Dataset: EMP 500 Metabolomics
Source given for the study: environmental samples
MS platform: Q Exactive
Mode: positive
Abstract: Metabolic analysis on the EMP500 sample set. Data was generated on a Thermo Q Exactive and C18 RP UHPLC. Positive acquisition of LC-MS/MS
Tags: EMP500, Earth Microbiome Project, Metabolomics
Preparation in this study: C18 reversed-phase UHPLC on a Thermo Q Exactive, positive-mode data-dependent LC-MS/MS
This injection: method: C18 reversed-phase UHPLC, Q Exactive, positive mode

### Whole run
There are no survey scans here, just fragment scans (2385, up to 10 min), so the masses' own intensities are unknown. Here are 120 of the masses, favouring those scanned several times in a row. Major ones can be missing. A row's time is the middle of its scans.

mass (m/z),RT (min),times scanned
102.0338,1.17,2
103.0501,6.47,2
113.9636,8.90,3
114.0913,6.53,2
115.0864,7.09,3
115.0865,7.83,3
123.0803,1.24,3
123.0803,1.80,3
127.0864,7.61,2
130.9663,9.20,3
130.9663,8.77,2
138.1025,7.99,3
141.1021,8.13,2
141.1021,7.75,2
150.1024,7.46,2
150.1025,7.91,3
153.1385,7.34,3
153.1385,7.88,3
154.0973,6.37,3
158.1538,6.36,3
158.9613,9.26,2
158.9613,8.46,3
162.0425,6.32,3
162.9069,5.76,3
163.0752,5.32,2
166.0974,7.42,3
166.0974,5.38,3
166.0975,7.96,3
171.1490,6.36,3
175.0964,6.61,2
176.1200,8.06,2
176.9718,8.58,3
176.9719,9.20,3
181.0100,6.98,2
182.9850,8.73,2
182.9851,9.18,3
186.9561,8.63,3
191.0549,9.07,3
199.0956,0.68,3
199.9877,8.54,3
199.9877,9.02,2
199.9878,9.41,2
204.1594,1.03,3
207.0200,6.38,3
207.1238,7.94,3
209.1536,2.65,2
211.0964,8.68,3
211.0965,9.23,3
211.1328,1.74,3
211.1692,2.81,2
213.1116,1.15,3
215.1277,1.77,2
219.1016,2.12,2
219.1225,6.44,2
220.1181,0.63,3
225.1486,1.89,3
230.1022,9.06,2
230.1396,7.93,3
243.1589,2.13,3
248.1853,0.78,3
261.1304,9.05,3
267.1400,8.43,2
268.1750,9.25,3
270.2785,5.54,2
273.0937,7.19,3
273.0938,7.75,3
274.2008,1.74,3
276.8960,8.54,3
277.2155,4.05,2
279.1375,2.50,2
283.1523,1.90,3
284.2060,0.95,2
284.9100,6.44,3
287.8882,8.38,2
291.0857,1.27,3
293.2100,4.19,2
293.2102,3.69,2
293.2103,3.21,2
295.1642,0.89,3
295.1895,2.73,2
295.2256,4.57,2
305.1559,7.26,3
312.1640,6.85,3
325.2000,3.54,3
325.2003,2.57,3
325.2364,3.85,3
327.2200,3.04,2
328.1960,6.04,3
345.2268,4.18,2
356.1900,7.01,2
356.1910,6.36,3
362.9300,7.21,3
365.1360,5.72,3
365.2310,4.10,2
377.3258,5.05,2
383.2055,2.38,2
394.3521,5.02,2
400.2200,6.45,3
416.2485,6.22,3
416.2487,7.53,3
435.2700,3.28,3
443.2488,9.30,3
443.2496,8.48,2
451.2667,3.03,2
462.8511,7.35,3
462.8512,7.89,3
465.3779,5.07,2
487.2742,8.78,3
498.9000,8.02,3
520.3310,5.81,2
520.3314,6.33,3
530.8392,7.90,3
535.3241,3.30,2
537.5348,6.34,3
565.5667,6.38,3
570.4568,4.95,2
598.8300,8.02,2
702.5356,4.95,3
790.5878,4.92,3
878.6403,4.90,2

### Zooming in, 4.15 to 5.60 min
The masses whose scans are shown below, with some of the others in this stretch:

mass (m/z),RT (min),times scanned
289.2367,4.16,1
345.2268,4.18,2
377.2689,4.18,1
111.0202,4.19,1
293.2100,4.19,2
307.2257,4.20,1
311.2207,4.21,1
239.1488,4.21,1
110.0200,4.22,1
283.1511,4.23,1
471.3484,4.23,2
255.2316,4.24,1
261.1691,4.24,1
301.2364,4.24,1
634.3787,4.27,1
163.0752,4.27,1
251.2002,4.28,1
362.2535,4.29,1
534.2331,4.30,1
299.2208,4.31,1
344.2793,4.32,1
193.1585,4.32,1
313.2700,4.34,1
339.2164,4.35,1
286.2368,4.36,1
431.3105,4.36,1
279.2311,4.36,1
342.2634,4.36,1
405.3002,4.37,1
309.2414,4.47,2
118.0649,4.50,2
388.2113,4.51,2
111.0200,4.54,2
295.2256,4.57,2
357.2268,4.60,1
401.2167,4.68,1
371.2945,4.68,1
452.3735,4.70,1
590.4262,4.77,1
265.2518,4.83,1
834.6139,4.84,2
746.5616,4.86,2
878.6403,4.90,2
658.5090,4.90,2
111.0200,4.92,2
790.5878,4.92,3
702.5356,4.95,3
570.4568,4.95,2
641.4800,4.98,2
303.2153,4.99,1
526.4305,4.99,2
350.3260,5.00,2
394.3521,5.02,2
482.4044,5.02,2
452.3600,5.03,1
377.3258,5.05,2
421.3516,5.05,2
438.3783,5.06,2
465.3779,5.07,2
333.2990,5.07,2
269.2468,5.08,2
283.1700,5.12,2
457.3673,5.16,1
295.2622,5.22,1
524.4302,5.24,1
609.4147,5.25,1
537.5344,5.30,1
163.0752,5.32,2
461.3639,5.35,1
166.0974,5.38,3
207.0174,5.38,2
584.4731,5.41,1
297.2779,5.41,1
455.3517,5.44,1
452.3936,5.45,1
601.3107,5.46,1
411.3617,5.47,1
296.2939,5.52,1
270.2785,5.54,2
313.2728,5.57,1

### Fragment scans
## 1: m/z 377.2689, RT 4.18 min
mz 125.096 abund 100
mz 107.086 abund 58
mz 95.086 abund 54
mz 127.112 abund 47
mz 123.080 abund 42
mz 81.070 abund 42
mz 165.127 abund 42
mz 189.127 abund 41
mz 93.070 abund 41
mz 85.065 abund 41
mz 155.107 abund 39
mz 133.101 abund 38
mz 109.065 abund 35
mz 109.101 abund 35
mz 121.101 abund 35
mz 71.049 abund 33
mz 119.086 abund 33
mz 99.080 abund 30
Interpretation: Composition C23H37O4+; not identified further. Another ion of the same compound would help confirm this. Estimated probability 0.94.
Peaks:
  71.049 C4H7O+
  81.070 C6H9+
  85.065 C5H9O+
  93.070 C7H9+
  95.086 C7H11+
  99.080 C6H11O+
  107.086 C8H11+
  109.065 C7H9O+
  109.101 C8H13+
  119.086 C9H11+
  121.101 C9H13+
  123.080 C8H11O+
  125.096 C8H13O+
  127.112 C8H15O+
  133.101 C10H13+
  155.107 C9H15O2+
  165.127 C11H17O+
  189.127 C13H17O+

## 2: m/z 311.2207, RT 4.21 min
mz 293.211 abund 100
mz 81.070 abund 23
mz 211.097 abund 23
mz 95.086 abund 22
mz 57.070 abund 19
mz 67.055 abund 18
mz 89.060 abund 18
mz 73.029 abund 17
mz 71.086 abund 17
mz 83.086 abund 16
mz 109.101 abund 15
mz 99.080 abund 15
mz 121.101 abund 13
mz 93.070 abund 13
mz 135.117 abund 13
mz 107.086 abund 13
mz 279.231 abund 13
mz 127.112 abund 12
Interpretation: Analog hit: 8-hydroxy-8-(3-octyloxiran-2-yl)octanoic acid | CCCCCCCCC1OC1C(O)CCCCCCC(=O)O | [M+H-H2O]+ | delta +13.9793 | +O -H2. (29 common, 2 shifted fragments) That gives C18H31O4+. The link is tentative.
Peaks:
  57.070 C4H9+
  67.055 C5H7+
  71.086 C5H11+
  81.070 C6H9+
  83.086 C6H11+
  93.070 C7H9+
  95.086 C7H11+
  99.080 C6H11O+
  107.086 C8H11+
  109.101 C8H13+
  121.101 C9H13+
  135.117 C10H15+
  293.211 C18H29O3+ (H2O lost)

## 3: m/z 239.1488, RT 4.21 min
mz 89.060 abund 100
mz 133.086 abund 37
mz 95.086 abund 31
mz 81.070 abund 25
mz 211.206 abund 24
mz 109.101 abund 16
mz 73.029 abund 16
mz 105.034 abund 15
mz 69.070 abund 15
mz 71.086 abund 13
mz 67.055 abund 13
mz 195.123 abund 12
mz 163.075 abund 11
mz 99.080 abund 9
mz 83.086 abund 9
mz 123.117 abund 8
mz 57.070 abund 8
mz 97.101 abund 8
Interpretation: Composition C10H23O6+; not identified further. Estimated probability 0.98.
Peaks:
  57.070 C4H9+
  67.055 C5H7+
  69.070 C5H9+
  71.086 C5H11+
  73.029 C3H5O2+
  81.070 C6H9+
  83.086 C6H11+
  89.060 C4H9O2+
  95.086 C7H11+
  97.101 C7H13+
  99.080 C6H11O+
  105.034 C7H5O+
  109.101 C8H13+
  123.117 C9H15+
  133.086 C6H13O3+
  195.123 C8H19O5+ (C2H4O lost)

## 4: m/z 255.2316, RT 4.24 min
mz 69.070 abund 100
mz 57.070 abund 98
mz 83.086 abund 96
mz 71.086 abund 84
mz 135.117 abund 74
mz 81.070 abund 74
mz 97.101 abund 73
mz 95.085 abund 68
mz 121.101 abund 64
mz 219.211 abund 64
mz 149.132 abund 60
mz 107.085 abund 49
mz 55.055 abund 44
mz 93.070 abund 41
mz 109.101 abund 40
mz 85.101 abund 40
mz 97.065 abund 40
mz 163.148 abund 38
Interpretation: Composition C16H31O2+; not identified further. Estimated probability 1.00.
Peaks:
  55.055 C4H7+
  57.070 C4H9+
  69.070 C5H9+
  71.086 C5H11+
  81.070 C6H9+
  83.086 C6H11+
  85.101 C6H13+
  93.070 C7H9+
  95.085 C7H11+
  97.065 C6H9O+
  97.101 C7H13+
  107.085 C8H11+
  109.101 C8H13+
  121.101 C9H13+
  135.117 C10H15+
  219.211 C16H27+ (2 H2O lost)

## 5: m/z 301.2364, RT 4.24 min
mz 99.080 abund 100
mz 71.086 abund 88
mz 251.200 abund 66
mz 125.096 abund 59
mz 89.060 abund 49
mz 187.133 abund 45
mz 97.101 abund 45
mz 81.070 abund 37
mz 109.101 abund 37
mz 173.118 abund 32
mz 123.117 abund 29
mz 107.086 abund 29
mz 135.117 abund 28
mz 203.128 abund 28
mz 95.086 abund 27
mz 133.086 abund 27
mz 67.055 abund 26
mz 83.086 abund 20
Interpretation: Likely formula C17H32O4 ([M+H]+, ion C17H33O4+). Estimated probability 0.95.
Peaks:
  67.055 C5H7+
  71.086 C5H11+
  81.070 C6H9+
  83.086 C6H11+
  95.086 C7H11+
  97.101 C7H13+
  99.080 C6H11O+
  107.086 C8H11+
  109.101 C8H13+
  123.117 C9H15+
  125.096 C8H13O+
  135.117 C10H15+
  173.118 C9H17O3+
  187.133 C10H19O3+
  203.128 C10H19O4+ (C7H14 lost)
  251.200 C16H27O2+

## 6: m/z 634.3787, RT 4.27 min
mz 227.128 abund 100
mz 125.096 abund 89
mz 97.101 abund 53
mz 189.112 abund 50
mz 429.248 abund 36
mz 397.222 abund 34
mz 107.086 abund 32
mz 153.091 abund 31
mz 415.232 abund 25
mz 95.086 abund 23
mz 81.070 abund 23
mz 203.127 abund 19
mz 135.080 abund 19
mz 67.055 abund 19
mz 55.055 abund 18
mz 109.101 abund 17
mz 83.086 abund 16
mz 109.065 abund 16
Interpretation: Likely formula C31H52O12 ([M+NH4]+, ion C31H56NO12+). Estimated probability 0.96.
Peaks:
  55.055 C4H7+
  67.055 C5H7+
  81.070 C6H9+
  83.086 C6H11+
  95.086 C7H11+
  97.101 C7H13+
  107.086 C8H11+
  109.065 C7H9O+
  109.101 C8H13+
  125.096 C8H13O+
  135.080 C9H11O+
  153.091 C9H13O2+
  189.112 C9H17O4+
  203.127 C10H19O4+
  227.128 C12H19O4+
  397.222 C21H33O7+
  415.232 C21H35O8+
  429.248 C22H37O8+

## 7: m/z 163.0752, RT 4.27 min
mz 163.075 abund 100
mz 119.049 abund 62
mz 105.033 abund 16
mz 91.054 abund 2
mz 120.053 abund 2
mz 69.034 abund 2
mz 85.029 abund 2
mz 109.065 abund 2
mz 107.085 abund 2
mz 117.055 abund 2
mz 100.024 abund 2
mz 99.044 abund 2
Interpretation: Composition C10H11O2+; not identified further. Estimated probability 1.00.
Peaks:
  105.033 C7H5O+ (C3H6O lost)
  119.049 C8H7O+ (C2H4O lost)
  163.075 C10H11O2+ precursor

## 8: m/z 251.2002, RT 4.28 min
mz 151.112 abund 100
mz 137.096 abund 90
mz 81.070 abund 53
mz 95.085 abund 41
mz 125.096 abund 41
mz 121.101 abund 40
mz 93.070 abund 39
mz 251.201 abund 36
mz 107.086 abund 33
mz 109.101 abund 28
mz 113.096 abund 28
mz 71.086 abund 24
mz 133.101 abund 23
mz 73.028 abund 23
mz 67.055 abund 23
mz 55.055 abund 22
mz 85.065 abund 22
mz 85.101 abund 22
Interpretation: Composition C16H27O2+; not identified further. Estimated probability 1.00.
Peaks:
  55.055 C4H7+
  67.055 C5H7+
  71.086 C5H11+
  73.028 C3H5O2+
  81.070 C6H9+
  85.065 C5H9O+
  85.101 C6H13+
  93.070 C7H9+
  95.085 C7H11+
  107.086 C8H11+
  109.101 C8H13+
  113.096 C7H13O+
  121.101 C9H13+
  125.096 C8H13O+
  133.101 C10H13+
  137.096 C9H13O+
  151.112 C10H15O+
  251.201 C16H27O2+ precursor

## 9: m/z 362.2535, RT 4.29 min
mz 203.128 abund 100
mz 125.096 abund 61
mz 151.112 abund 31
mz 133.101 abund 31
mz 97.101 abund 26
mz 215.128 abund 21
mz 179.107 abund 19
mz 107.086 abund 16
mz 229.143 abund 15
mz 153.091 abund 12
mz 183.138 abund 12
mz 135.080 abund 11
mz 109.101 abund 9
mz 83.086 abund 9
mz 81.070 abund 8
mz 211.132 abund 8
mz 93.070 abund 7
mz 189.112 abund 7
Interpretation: Likely formula C18H32O6 ([M+NH4]+, ion C18H36NO6+). Estimated probability 0.91. Class: Fatty Acyls.
Peaks:
  81.070 C6H9+
  83.086 C6H11+
  93.070 C7H9+
  97.101 C7H13+
  107.086 C8H11+
  109.101 C8H13+
  125.096 C8H13O+
  133.101 C10H13+
  135.080 C9H11O+
  151.112 C10H15O+
  153.091 C9H13O2+
  179.107 C11H15O2+
  183.138 C11H19O2+
  189.112 C9H17O4+
  203.128 C10H19O4+
  215.128 C11H19O4+
  229.143 C12H21O4+

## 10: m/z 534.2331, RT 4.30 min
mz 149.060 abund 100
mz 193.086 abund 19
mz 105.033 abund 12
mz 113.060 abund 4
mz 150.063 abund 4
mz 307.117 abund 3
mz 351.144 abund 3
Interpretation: Likely formula C27H32O10 ([M+NH4]+, ion C27H36NO10+). Estimated probability 0.97. Class: Benzene and substituted derivatives.
Peaks:
  105.033 C7H5O+
  113.060 C6H9O2+
  149.060 C9H9O2+
  193.086 C11H13O3+
Structure candidates for C27H32O10 [M+NH4]+, most likely first:
  O=C(CCCC(=O)OCCOCCOC(=O)c1ccccc1)OCCOCCOC(=O)c1ccccc1 (in silico), p=20%
  not listed, p=80%

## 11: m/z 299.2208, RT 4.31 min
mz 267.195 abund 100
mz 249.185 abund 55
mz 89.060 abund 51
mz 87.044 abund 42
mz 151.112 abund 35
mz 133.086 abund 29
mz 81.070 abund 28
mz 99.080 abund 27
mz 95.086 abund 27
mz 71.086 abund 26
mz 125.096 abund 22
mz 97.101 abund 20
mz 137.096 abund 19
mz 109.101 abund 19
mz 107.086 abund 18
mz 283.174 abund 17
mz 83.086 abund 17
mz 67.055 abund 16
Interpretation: Likely formula C17H30O4 ([M+H]+, ion C17H31O4+). Estimated probability 0.94.
Peaks:
  67.055 C5H7+
  71.086 C5H11+
  81.070 C6H9+
  83.086 C6H11+
  87.044 C4H7O2+
  95.086 C7H11+
  97.101 C7H13+
  99.080 C6H11O+
  107.086 C8H11+
  109.101 C8H13+
  125.096 C8H13O+
  137.096 C9H13O+
  151.112 C10H15O+
  249.185 C16H25O2+
  267.195 C16H27O3+ (CH4O lost)

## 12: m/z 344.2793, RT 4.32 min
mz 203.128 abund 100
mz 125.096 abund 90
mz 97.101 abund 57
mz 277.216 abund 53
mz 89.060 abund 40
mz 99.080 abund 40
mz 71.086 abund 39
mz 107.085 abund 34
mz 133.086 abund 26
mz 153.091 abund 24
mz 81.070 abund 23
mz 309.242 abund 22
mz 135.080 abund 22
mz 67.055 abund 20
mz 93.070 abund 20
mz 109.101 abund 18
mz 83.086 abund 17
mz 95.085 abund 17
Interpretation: Likely formula C19H34O4 ([M+NH4]+, ion C19H38NO4+). Estimated probability 0.90.
Peaks:
  67.055 C5H7+
  71.086 C5H11+
  81.070 C6H9+
  83.086 C6H11+
  93.070 C7H9+
  95.085 C7H11+
  97.101 C7H13+
  99.080 C6H11O+
  107.085 C8H11+
  109.101 C8H13+
  125.096 C8H13O+
  135.080 C9H11O+
  153.091 C9H13O2+
  203.128 C10H19O4+
  277.216 C18H29O2+
  309.242 C19H33O3+ (H2O + NH3 lost)

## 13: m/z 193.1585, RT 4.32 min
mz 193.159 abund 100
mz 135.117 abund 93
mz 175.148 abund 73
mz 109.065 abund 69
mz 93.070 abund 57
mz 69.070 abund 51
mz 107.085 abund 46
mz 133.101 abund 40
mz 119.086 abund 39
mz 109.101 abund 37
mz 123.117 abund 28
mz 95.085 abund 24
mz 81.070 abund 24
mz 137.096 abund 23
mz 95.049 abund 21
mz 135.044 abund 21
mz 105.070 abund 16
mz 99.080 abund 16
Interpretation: Composition C13H21O+; not identified further. Estimated probability 1.00.
Peaks:
  69.070 C5H9+
  81.070 C6H9+
  93.070 C7H9+
  95.049 C6H7O+ (C7H14 lost)
  95.085 C7H11+ (C6H10O lost)
  99.080 C6H11O+ (C7H10 lost)
  105.070 C8H9+ (C5H12O lost)
  107.085 C8H11+ (C5H10O lost)
  109.065 C7H9O+ (C6H12 lost)
  109.101 C8H13+ (C5H8O lost)
  119.086 C9H11+ (C4H10O lost)
  123.117 C9H15+ (C4H6O lost)
  133.101 C10H13+ (C3H8O lost)
  135.117 C10H15+ (C3H6O lost)
  137.096 C9H13O+ (C4H8 lost)
  175.148 C13H19+ (H2O lost)
  193.159 C13H21O+ precursor

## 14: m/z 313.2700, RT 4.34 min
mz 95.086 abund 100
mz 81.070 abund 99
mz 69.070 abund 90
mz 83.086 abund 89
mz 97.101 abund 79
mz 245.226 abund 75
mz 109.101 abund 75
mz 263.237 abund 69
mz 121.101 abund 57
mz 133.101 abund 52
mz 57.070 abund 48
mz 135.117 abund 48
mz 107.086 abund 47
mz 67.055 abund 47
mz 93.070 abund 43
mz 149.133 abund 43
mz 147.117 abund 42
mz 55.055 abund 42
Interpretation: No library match. No formula scored well. By mass alone: 109.101 C8H13+, 107.086 C8H11+, 97.101 C7H13+, 95.086 C7H11+, 93.070 C7H9+, 83.086 C6H11+, 81.070 C6H9+, 69.070 C5H9+, 67.055 C5H7+, 57.070 C4H9+, 55.055 C4H7+.

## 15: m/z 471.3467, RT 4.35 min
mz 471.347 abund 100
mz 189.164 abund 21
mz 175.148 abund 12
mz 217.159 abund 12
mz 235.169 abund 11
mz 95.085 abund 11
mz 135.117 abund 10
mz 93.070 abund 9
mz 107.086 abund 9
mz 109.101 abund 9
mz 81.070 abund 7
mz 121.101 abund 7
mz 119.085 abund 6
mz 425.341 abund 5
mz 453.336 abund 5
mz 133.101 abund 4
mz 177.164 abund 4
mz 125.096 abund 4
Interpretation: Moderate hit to enoxolone, CC1(C(=O)O)CCC2(C)CCC3(C)C(=CC(=O)C4C5(C)CCC(O)C(C)(C)C5CCC43C)C2C1; C30H46O4 as [M+H]+. The formula is firmer than the structure. Alternative with the same formula: CC1(C(=O)O)CCC2(C)CCC3(C)C(=C2C1)CC(=O)C1C2(C)CCC(O)C(C)(C)C2CCC13C.
Peaks:
  81.070 C6H9+
  93.070 C7H9+
  95.085 C7H11+
  107.086 C8H11+
  109.101 C8H13+
  119.085 C9H11+
  121.101 C9H13+
  125.096 C8H13O+
  133.101 C10H13+
  135.117 C10H15+
  175.148 C13H19+
  177.164 C13H21+
  189.164 C14H21+
  217.159 C15H21O+
  235.169 C15H23O2+
  425.341 C29H45O2+ (CH2O2 lost)
  453.336 C30H45O3+ (H2O lost)
  471.347 C30H47O4+ precursor

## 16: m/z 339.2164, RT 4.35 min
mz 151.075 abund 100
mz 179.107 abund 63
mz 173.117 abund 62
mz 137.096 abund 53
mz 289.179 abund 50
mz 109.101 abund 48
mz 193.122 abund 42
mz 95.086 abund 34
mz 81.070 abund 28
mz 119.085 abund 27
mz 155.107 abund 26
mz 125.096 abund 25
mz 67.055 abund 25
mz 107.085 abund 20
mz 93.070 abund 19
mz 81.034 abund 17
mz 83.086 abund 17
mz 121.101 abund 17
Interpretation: Likely formula C19H30O5 ([M+H]+, ion C19H31O5+). Estimated probability 0.83.
Peaks:
  67.055 C5H7+
  81.034 C5H5O+
  81.070 C6H9+
  83.086 C6H11+
  93.070 C7H9+
  95.086 C7H11+
  107.085 C8H11+
  109.101 C8H13+
  119.085 C9H11+
  121.101 C9H13+
  125.096 C8H13O+
  137.096 C9H13O+
  151.075 C9H11O2+
  155.107 C9H15O2+
  173.117 C9H17O3+
  179.107 C11H15O2+
  193.122 C12H17O2+
  289.179 C18H25O3+

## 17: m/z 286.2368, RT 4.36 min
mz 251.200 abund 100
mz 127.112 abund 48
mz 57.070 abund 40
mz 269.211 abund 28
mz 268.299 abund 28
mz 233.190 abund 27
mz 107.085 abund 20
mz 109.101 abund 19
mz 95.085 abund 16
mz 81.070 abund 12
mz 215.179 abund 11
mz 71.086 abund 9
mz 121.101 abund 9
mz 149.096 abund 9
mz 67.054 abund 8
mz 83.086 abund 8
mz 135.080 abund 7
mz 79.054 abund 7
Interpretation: Composition C16H32NO3+; not identified further. Estimated probability 1.00.
Peaks:
  57.070 C4H9+
  67.054 C5H7+
  71.086 C5H11+
  79.054 C6H7+
  81.070 C6H9+
  83.086 C6H11+
  95.085 C7H11+
  107.085 C8H11+
  109.101 C8H13+
  121.101 C9H13+
  127.112 C8H15O+
  135.080 C9H11O+
  149.096 C10H13O+
  215.179 C16H23+
  233.190 C16H25O+ (2 H2O + NH3 lost)
  251.200 C16H27O2+ (H2O + NH3 lost)
  269.211 C16H29O3+ (NH3 lost)

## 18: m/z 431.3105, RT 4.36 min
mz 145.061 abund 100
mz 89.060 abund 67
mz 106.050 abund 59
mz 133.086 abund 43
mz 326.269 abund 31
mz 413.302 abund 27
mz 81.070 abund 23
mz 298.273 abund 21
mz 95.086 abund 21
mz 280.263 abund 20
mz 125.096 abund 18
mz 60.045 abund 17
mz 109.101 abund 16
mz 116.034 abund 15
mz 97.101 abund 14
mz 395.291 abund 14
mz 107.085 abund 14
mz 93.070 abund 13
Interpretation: Likely formula C22H42N2O6 ([M+H]+, ion C22H43N2O6+). Estimated probability 0.95. Class: Carboxylic acids and derivatives.
Peaks:
  60.045 C2H6NO+
  81.070 C6H9+
  93.070 C7H9+
  95.086 C7H11+
  97.101 C7H13+
  106.050 C3H8NO3+
  107.085 C8H11+
  109.101 C8H13+
  116.034 C4H6NO3+
  125.096 C8H13O+
  145.061 C5H9N2O3+
  280.263 C18H34NO+
  298.273 C18H36NO2+
  326.269 C19H36NO3+
  395.291 C22H39N2O4+ (2 H2O lost)
  413.302 C22H41N2O5+ (H2O lost)

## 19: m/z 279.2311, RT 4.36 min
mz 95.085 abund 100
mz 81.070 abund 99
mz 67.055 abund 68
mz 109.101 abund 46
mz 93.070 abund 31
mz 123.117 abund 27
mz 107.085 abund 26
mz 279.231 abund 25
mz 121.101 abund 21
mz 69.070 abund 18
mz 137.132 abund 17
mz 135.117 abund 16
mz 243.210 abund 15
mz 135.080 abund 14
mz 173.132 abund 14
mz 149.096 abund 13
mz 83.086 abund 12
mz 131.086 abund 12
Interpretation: Composition C18H31O2+; not identified further. Estimated probability 1.00. Class: Fatty Acyls.
Peaks:
  67.055 C5H7+
  69.070 C5H9+
  81.070 C6H9+
  83.086 C6H11+
  93.070 C7H9+
  95.085 C7H11+
  107.085 C8H11+
  109.101 C8H13+
  121.101 C9H13+
  123.117 C9H15+
  131.086 C10H11+
  135.080 C9H11O+
  135.117 C10H15+
  137.132 C10H17+
  149.096 C10H13O+
  243.210 C18H27+ (2 H2O lost)
  279.231 C18H31O2+ precursor

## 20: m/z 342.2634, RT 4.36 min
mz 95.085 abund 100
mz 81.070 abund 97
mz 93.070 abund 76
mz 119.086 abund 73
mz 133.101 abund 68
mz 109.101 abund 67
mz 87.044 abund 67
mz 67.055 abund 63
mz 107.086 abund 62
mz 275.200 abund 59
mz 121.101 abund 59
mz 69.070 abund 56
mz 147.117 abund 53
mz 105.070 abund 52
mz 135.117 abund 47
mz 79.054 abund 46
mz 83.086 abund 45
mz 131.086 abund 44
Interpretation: Likely formula C19H32O4 ([M+NH4]+, ion C19H36NO4+). Estimated probability 0.95.
Peaks:
  67.055 C5H7+
  69.070 C5H9+
  79.054 C6H7+
  81.070 C6H9+
  83.086 C6H11+
  87.044 C4H7O2+
  93.070 C7H9+
  95.085 C7H11+
  105.070 C8H9+
  107.086 C8H11+
  109.101 C8H13+
  119.086 C9H11+
  121.101 C9H13+
  131.086 C10H11+
  133.101 C10H13+
  135.117 C10H15+
  147.117 C11H15+
  275.200 C18H27O2+

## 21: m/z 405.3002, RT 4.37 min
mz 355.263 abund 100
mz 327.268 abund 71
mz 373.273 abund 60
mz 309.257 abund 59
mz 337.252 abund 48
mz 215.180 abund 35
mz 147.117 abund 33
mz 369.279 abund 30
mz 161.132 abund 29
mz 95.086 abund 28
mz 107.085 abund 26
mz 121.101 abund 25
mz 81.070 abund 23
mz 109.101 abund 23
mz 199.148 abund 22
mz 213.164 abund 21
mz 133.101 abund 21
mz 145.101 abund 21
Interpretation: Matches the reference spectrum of methyl (3alpha)-3-hydroxy-12-oxocholan-24-oate. Formula C25H40O4, ion [M+H]+, structure COC(=O)CCC(C)C1CCC2C3CCC4CC(O)CCC4(C)C3CC(=O)C12C. Stereochemistry is not determined. (Lipids and lipid-like molecules > Steroids and steroid derivatives).
Peaks:
  81.070 C6H9+
  95.086 C7H11+
  107.085 C8H11+
  109.101 C8H13+
  121.101 C9H13+
  133.101 C10H13+
  145.101 C11H13+
  147.117 C11H15+
  161.132 C12H17+
  199.148 C15H19+
  213.164 C16H21+
  215.180 C16H23+
  309.257 C23H33+
  327.268 C23H35O+ (C2H6O3 lost)
  337.252 C24H33O+
  355.263 C24H35O2+
  369.279 C25H37O2+ (2 H2O lost)
  373.273 C24H37O3+ (CH4O lost)

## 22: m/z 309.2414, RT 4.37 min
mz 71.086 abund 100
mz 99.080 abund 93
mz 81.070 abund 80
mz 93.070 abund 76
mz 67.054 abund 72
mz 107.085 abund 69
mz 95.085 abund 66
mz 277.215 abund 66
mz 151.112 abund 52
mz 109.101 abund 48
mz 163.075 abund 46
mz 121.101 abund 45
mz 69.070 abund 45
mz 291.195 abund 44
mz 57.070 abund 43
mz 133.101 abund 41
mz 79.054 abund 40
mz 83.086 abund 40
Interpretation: Level 3: related to FA 18:3;O, with +CH2 (+14.0157 Da). 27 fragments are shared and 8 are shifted. Formula C19H32O3, [M+H]+. Most simply one more CH2 (methylated form or homolog), position undetermined. Treat the relationship as a lead only.
Peaks:
  57.070 C4H9+
  67.054 C5H7+
  69.070 C5H9+
  71.086 C5H11+
  79.054 C6H7+
  81.070 C6H9+
  83.086 C6H11+
  93.070 C7H9+
  95.085 C7H11+
  99.080 C6H11O+
  107.085 C8H11+
  109.101 C8H13+
  121.101 C9H13+
  133.101 C10H13+
  151.112 C10H15O+
  277.215 C18H29O2+ (CH4O lost)

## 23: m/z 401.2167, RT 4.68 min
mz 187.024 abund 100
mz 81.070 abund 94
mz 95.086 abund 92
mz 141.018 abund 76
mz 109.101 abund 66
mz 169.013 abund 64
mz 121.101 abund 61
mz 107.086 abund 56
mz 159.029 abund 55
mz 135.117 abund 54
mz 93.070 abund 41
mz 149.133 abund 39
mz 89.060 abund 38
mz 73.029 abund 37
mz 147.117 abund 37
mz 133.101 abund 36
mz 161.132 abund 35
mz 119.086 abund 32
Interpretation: Likely formula C20H32O8 ([M+H]+, ion C20H33O8+). Estimated probability 0.86. Class: Carboxylic acids and derivatives.
Peaks:
  73.029 C3H5O2+
  81.070 C6H9+
  89.060 C4H9O2+
  93.070 C7H9+
  95.086 C7H11+
  107.086 C8H11+
  109.101 C8H13+
  119.086 C9H11+
  121.101 C9H13+
  133.101 C10H13+
  135.117 C10H15+
  141.018 C6H5O4+
  147.117 C11H15+
  149.133 C11H17+
  159.029 C6H7O5+
  161.132 C12H17+
  169.013 C7H5O5+
  187.024 C7H7O6+
Structure candidates for C20H32O8 [M+H]+, most likely first:
  CC(C)(C)OC(=O)CC1(C(=O)OC(C)(C)C)OC(=O)CC1C(=O)OC(C)(C)C, p=6%
  CCCCOC(=O)CC(C(=O)OCCCC)=C(CC(=O)O)C(=O)OCCCC (in silico), p=5%
  not listed, p=89%

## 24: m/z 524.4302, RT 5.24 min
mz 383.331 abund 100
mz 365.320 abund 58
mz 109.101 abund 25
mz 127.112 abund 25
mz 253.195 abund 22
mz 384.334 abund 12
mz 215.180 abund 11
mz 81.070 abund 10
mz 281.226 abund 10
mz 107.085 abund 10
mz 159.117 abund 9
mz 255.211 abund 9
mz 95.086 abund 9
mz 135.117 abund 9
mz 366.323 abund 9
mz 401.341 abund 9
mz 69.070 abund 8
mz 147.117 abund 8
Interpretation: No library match. No formula scored well. By mass alone: 159.117 C12H15+, 147.117 C11H15+, 135.117 C10H15+, 109.101 C8H13+, 107.085 C8H11+, 95.086 C7H11+, 81.070 C6H9+, 69.070 C5H9+.

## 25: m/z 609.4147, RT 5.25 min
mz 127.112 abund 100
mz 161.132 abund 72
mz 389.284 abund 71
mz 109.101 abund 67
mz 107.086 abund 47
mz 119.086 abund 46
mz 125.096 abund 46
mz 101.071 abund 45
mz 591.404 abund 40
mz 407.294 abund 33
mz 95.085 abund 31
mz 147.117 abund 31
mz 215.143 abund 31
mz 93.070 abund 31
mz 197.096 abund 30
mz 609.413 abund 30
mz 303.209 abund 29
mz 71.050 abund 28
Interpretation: Composition C38H57O6+; not identified further. Estimated probability 0.91.
Peaks:
  71.050 C4H7O+
  93.070 C7H9+
  95.085 C7H11+
  107.086 C8H11+
  109.101 C8H13+
  119.086 C9H11+
  125.096 C8H13O+
  127.112 C8H15O+
  147.117 C11H15+
  161.132 C12H17+
  197.096 C14H13O+
  215.143 C15H19O+
  303.209 C23H27+
  389.284 C28H37O+
  407.294 C28H39O2+
  591.404 C38H55O5+ (H2O lost)
  609.413 C38H57O6+ precursor

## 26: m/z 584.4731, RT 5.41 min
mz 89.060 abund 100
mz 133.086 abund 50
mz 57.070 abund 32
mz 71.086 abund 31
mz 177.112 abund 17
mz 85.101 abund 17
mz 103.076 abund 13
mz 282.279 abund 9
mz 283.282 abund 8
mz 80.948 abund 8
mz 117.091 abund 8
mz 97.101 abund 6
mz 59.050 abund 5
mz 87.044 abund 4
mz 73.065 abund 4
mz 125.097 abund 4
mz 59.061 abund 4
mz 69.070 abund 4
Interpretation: Likely formula C30H62O9 ([M+NH4]+, ion C30H66NO9+). Estimated probability 0.95. Class: Organooxygen compounds.
Peaks:
  57.070 C4H9+
  59.050 C3H7O+
  71.086 C5H11+
  85.101 C6H13+
  87.044 C4H7O2+
  89.060 C4H9O2+
  97.101 C7H13+
  103.076 C5H11O2+
  117.091 C6H13O2+
  133.086 C6H13O3+
  177.112 C8H17O4+
  282.279 C18H36NO+
Structure candidates for C30H62O9 [M+NH4]+, most likely first:
  CCCCCCCCCCCCCCOCCOCCOCCOCCOCCOCCOCCOCCO, p=50%
  not listed, p=50%

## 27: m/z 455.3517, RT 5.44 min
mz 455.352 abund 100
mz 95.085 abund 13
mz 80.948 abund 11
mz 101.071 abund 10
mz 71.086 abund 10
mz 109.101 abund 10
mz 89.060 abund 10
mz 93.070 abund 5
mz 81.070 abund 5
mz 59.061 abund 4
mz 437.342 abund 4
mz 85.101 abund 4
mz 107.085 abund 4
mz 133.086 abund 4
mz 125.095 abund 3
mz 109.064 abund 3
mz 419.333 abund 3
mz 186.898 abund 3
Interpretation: Composition C30H47O3+; not identified further. Estimated probability 0.98.
Peaks:
  71.086 C5H11+
  81.070 C6H9+
  85.101 C6H13+
  93.070 C7H9+
  95.085 C7H11+
  107.085 C8H11+
  109.064 C7H9O+
  109.101 C8H13+
  125.095 C8H13O+
  419.333 C30H43O+ (2 H2O lost)
  437.342 C30H45O2+ (H2O lost)
  455.352 C30H47O3+ precursor

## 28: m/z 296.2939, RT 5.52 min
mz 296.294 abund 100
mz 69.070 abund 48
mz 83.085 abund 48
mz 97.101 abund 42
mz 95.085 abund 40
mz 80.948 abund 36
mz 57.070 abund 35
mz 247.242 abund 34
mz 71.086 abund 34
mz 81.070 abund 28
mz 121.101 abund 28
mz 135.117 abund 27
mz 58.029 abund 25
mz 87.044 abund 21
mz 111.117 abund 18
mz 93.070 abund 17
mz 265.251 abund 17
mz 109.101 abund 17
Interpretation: Composition C19H38NO+; not identified further. Estimated probability 1.00.
Peaks:
  57.070 C4H9+
  58.029 C2H4NO+
  69.070 C5H9+
  71.086 C5H11+
  81.070 C6H9+
  83.085 C6H11+
  93.070 C7H9+
  95.085 C7H11+
  97.101 C7H13+
  109.101 C8H13+
  111.117 C8H15+
  121.101 C9H13+
  135.117 C10H15+
  247.242 C18H31+
  265.251 C18H33O+ (CH5N lost)
  296.294 C19H38NO+ precursor

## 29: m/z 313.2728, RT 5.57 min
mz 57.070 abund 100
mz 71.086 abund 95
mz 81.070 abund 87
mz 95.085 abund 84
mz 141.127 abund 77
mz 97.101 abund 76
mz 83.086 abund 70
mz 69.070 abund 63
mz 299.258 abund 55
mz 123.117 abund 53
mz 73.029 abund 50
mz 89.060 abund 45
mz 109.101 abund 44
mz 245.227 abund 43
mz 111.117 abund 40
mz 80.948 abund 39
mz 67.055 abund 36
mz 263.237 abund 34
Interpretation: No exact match. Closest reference: 9,10-Dihydroxystearic acid, CCCCCCCCC(O)C(O)CCCCCCCC(=O)O ([M+H-H2O]+ 299.2581), shifted by +14.0157 (+CH2). (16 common, 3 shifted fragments) Ion formula C19H37O3+. Treat the relationship as a lead only.
Peaks:
  57.070 C4H9+
  67.055 C5H7+
  69.070 C5H9+
  71.086 C5H11+
  81.070 C6H9+
  83.086 C6H11+
  95.085 C7H11+
  97.101 C7H13+
  109.101 C8H13+
  111.117 C8H15+
  123.117 C9H15+
  141.127 C9H17O+
  245.227 C18H29+
  263.237 C18H31O+
  299.258 C18H35O3+ (CH2 lost)

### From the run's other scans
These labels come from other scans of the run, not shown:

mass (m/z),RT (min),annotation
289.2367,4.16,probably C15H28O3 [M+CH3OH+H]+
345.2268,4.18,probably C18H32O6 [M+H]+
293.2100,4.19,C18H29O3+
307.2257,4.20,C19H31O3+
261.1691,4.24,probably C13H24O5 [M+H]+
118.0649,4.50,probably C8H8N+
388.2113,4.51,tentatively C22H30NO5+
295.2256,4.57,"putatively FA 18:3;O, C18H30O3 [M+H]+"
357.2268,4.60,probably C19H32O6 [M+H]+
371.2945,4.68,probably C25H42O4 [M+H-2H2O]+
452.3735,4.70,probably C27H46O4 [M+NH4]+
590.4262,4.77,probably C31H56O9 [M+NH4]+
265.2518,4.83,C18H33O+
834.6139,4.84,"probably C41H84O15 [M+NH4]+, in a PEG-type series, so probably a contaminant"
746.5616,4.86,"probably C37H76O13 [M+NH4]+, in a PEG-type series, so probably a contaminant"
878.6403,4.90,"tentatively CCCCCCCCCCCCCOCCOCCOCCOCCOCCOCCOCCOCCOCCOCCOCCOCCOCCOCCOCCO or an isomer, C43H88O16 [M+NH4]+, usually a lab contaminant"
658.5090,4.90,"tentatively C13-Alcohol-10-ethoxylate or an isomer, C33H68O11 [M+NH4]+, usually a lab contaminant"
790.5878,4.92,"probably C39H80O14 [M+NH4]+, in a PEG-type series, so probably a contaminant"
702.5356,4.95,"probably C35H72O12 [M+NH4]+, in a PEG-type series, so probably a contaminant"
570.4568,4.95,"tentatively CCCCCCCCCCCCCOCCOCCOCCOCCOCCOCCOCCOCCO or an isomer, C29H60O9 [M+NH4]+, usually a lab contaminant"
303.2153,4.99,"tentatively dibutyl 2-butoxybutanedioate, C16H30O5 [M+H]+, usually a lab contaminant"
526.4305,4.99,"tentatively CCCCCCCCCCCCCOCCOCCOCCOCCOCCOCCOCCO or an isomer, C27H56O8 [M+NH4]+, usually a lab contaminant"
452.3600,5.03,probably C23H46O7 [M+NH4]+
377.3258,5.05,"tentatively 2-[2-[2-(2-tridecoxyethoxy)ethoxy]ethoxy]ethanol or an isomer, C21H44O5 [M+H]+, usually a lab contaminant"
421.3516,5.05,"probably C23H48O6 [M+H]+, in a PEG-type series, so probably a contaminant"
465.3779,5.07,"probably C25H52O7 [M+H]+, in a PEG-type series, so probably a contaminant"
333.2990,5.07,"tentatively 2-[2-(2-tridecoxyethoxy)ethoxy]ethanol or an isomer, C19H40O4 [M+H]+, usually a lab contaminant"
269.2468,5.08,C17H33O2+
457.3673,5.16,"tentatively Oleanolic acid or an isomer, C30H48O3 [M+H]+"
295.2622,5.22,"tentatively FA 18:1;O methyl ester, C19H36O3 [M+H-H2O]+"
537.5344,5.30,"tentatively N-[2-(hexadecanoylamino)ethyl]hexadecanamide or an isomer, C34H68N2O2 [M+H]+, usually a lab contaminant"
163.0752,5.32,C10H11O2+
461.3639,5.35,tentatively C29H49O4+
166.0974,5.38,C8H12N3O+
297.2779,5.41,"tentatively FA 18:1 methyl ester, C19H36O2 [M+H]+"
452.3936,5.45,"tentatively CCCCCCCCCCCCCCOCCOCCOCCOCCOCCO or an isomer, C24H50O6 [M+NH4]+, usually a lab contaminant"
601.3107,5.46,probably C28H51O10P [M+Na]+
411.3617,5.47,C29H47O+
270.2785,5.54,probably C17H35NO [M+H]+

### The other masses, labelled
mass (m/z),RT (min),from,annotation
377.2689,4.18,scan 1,probably C23H37O4+
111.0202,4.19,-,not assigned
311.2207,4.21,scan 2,C18H31O4+
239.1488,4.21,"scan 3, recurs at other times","C10H23O6+ (perhaps background, or a peak's tail)"
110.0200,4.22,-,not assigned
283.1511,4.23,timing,probably [M+Na]+ of the molecule that gives 261.1691 (C13H24O5)
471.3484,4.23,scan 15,"tentatively enoxolone or an isomer, C30H46O4 [M+H]+"
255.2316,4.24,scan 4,C16H31O2+
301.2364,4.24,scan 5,probably C17H32O4 [M+H]+
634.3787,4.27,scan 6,probably C31H52O12 [M+NH4]+
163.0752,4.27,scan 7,C10H11O2+
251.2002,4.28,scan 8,C16H27O2+
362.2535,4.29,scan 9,probably C18H32O6 [M+NH4]+
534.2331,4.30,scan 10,probably C27H32O10 [M+NH4]+
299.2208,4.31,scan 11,probably C17H30O4 [M+H]+
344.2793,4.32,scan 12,probably C19H34O4 [M+NH4]+
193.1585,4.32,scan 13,C13H21O+
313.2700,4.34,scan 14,not assigned
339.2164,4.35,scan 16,probably C19H30O5 [M+H]+
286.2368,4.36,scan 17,C16H32NO3+
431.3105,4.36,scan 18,probably C22H42N2O6 [M+H]+
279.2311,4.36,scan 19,C18H31O2+
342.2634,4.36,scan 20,probably C19H32O4 [M+NH4]+
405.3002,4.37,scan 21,"putatively methyl (3alpha)-3-hydroxy-12-oxocholan-24-oate, C25H40O4 [M+H]+"
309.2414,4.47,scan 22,probably C19H32O3 [M+H]+
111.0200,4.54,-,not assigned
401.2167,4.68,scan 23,probably C20H32O8 [M+H]+
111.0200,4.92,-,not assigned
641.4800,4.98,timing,"probably [M+H]+ of the molecule that gives 658.5090 (tentatively C13-Alcohol-10-ethoxylate or an isomer), usually a lab contaminant"
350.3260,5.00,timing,"probably [M+NH4]+ of the molecule that gives 333.2990 (tentatively 2-[2-(2-tridecoxyethoxy)ethoxy]ethanol or an isomer), usually a lab contaminant"
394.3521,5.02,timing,"probably [M+NH4]+ of the molecule that gives 377.3258 (C21H44O5), usually a lab contaminant"
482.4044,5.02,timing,"probably [M+NH4]+ of the molecule that gives 465.3779 (C25H52O7), in a PEG-type series, so probably a contaminant"
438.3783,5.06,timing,"probably [M+NH4]+ of the molecule that gives 421.3516 (C23H48O6), in a PEG-type series, so probably a contaminant"
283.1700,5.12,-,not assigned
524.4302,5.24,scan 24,not assigned
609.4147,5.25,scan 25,C38H57O6+
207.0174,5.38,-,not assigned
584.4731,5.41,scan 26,"probably C30H62O9 [M+NH4]+, in a PEG-type series, so probably a contaminant"
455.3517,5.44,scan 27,C30H47O3+
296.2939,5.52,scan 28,C19H38NO+
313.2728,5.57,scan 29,C19H37O3+

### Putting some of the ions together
- At 4.24 min, 2 masses probably come from one molecule, C13H24O5: 261.1691 [M+H]+ and 283.1511 [M+Na]+.
- At 4.90 min, 2 masses probably come from one molecule, tentatively C13-Alcohol-10-ethoxylate or an isomer (C33H68O11), usually a lab contaminant: 658.5090 [M+NH4]+ and 641.4800 [M+H]+.
- At 5.05 min, 2 masses probably come from one molecule, tentatively 2-[2-[2-(2-tridecoxyethoxy)ethoxy]ethoxy]ethanol or an isomer (C21H44O5), usually a lab contaminant: 377.3258 [M+H]+ and 394.3521 [M+NH4]+.
- At 5.05 min, 2 masses probably come from one molecule, C23H48O6, in a PEG-type series, so probably a contaminant: 421.3516 [M+H]+ and 438.3783 [M+NH4]+.
- At 5.07 min, 2 masses probably come from one molecule, C25H52O7, in a PEG-type series, so probably a contaminant: 465.3779 [M+H]+ and 482.4044 [M+NH4]+.
- At 5.07 min, 2 masses probably come from one molecule, tentatively 2-[2-(2-tridecoxyethoxy)ethoxy]ethanol or an isomer (C19H40O4), usually a lab contaminant: 333.2990 [M+H]+ and 350.3260 [M+NH4]+.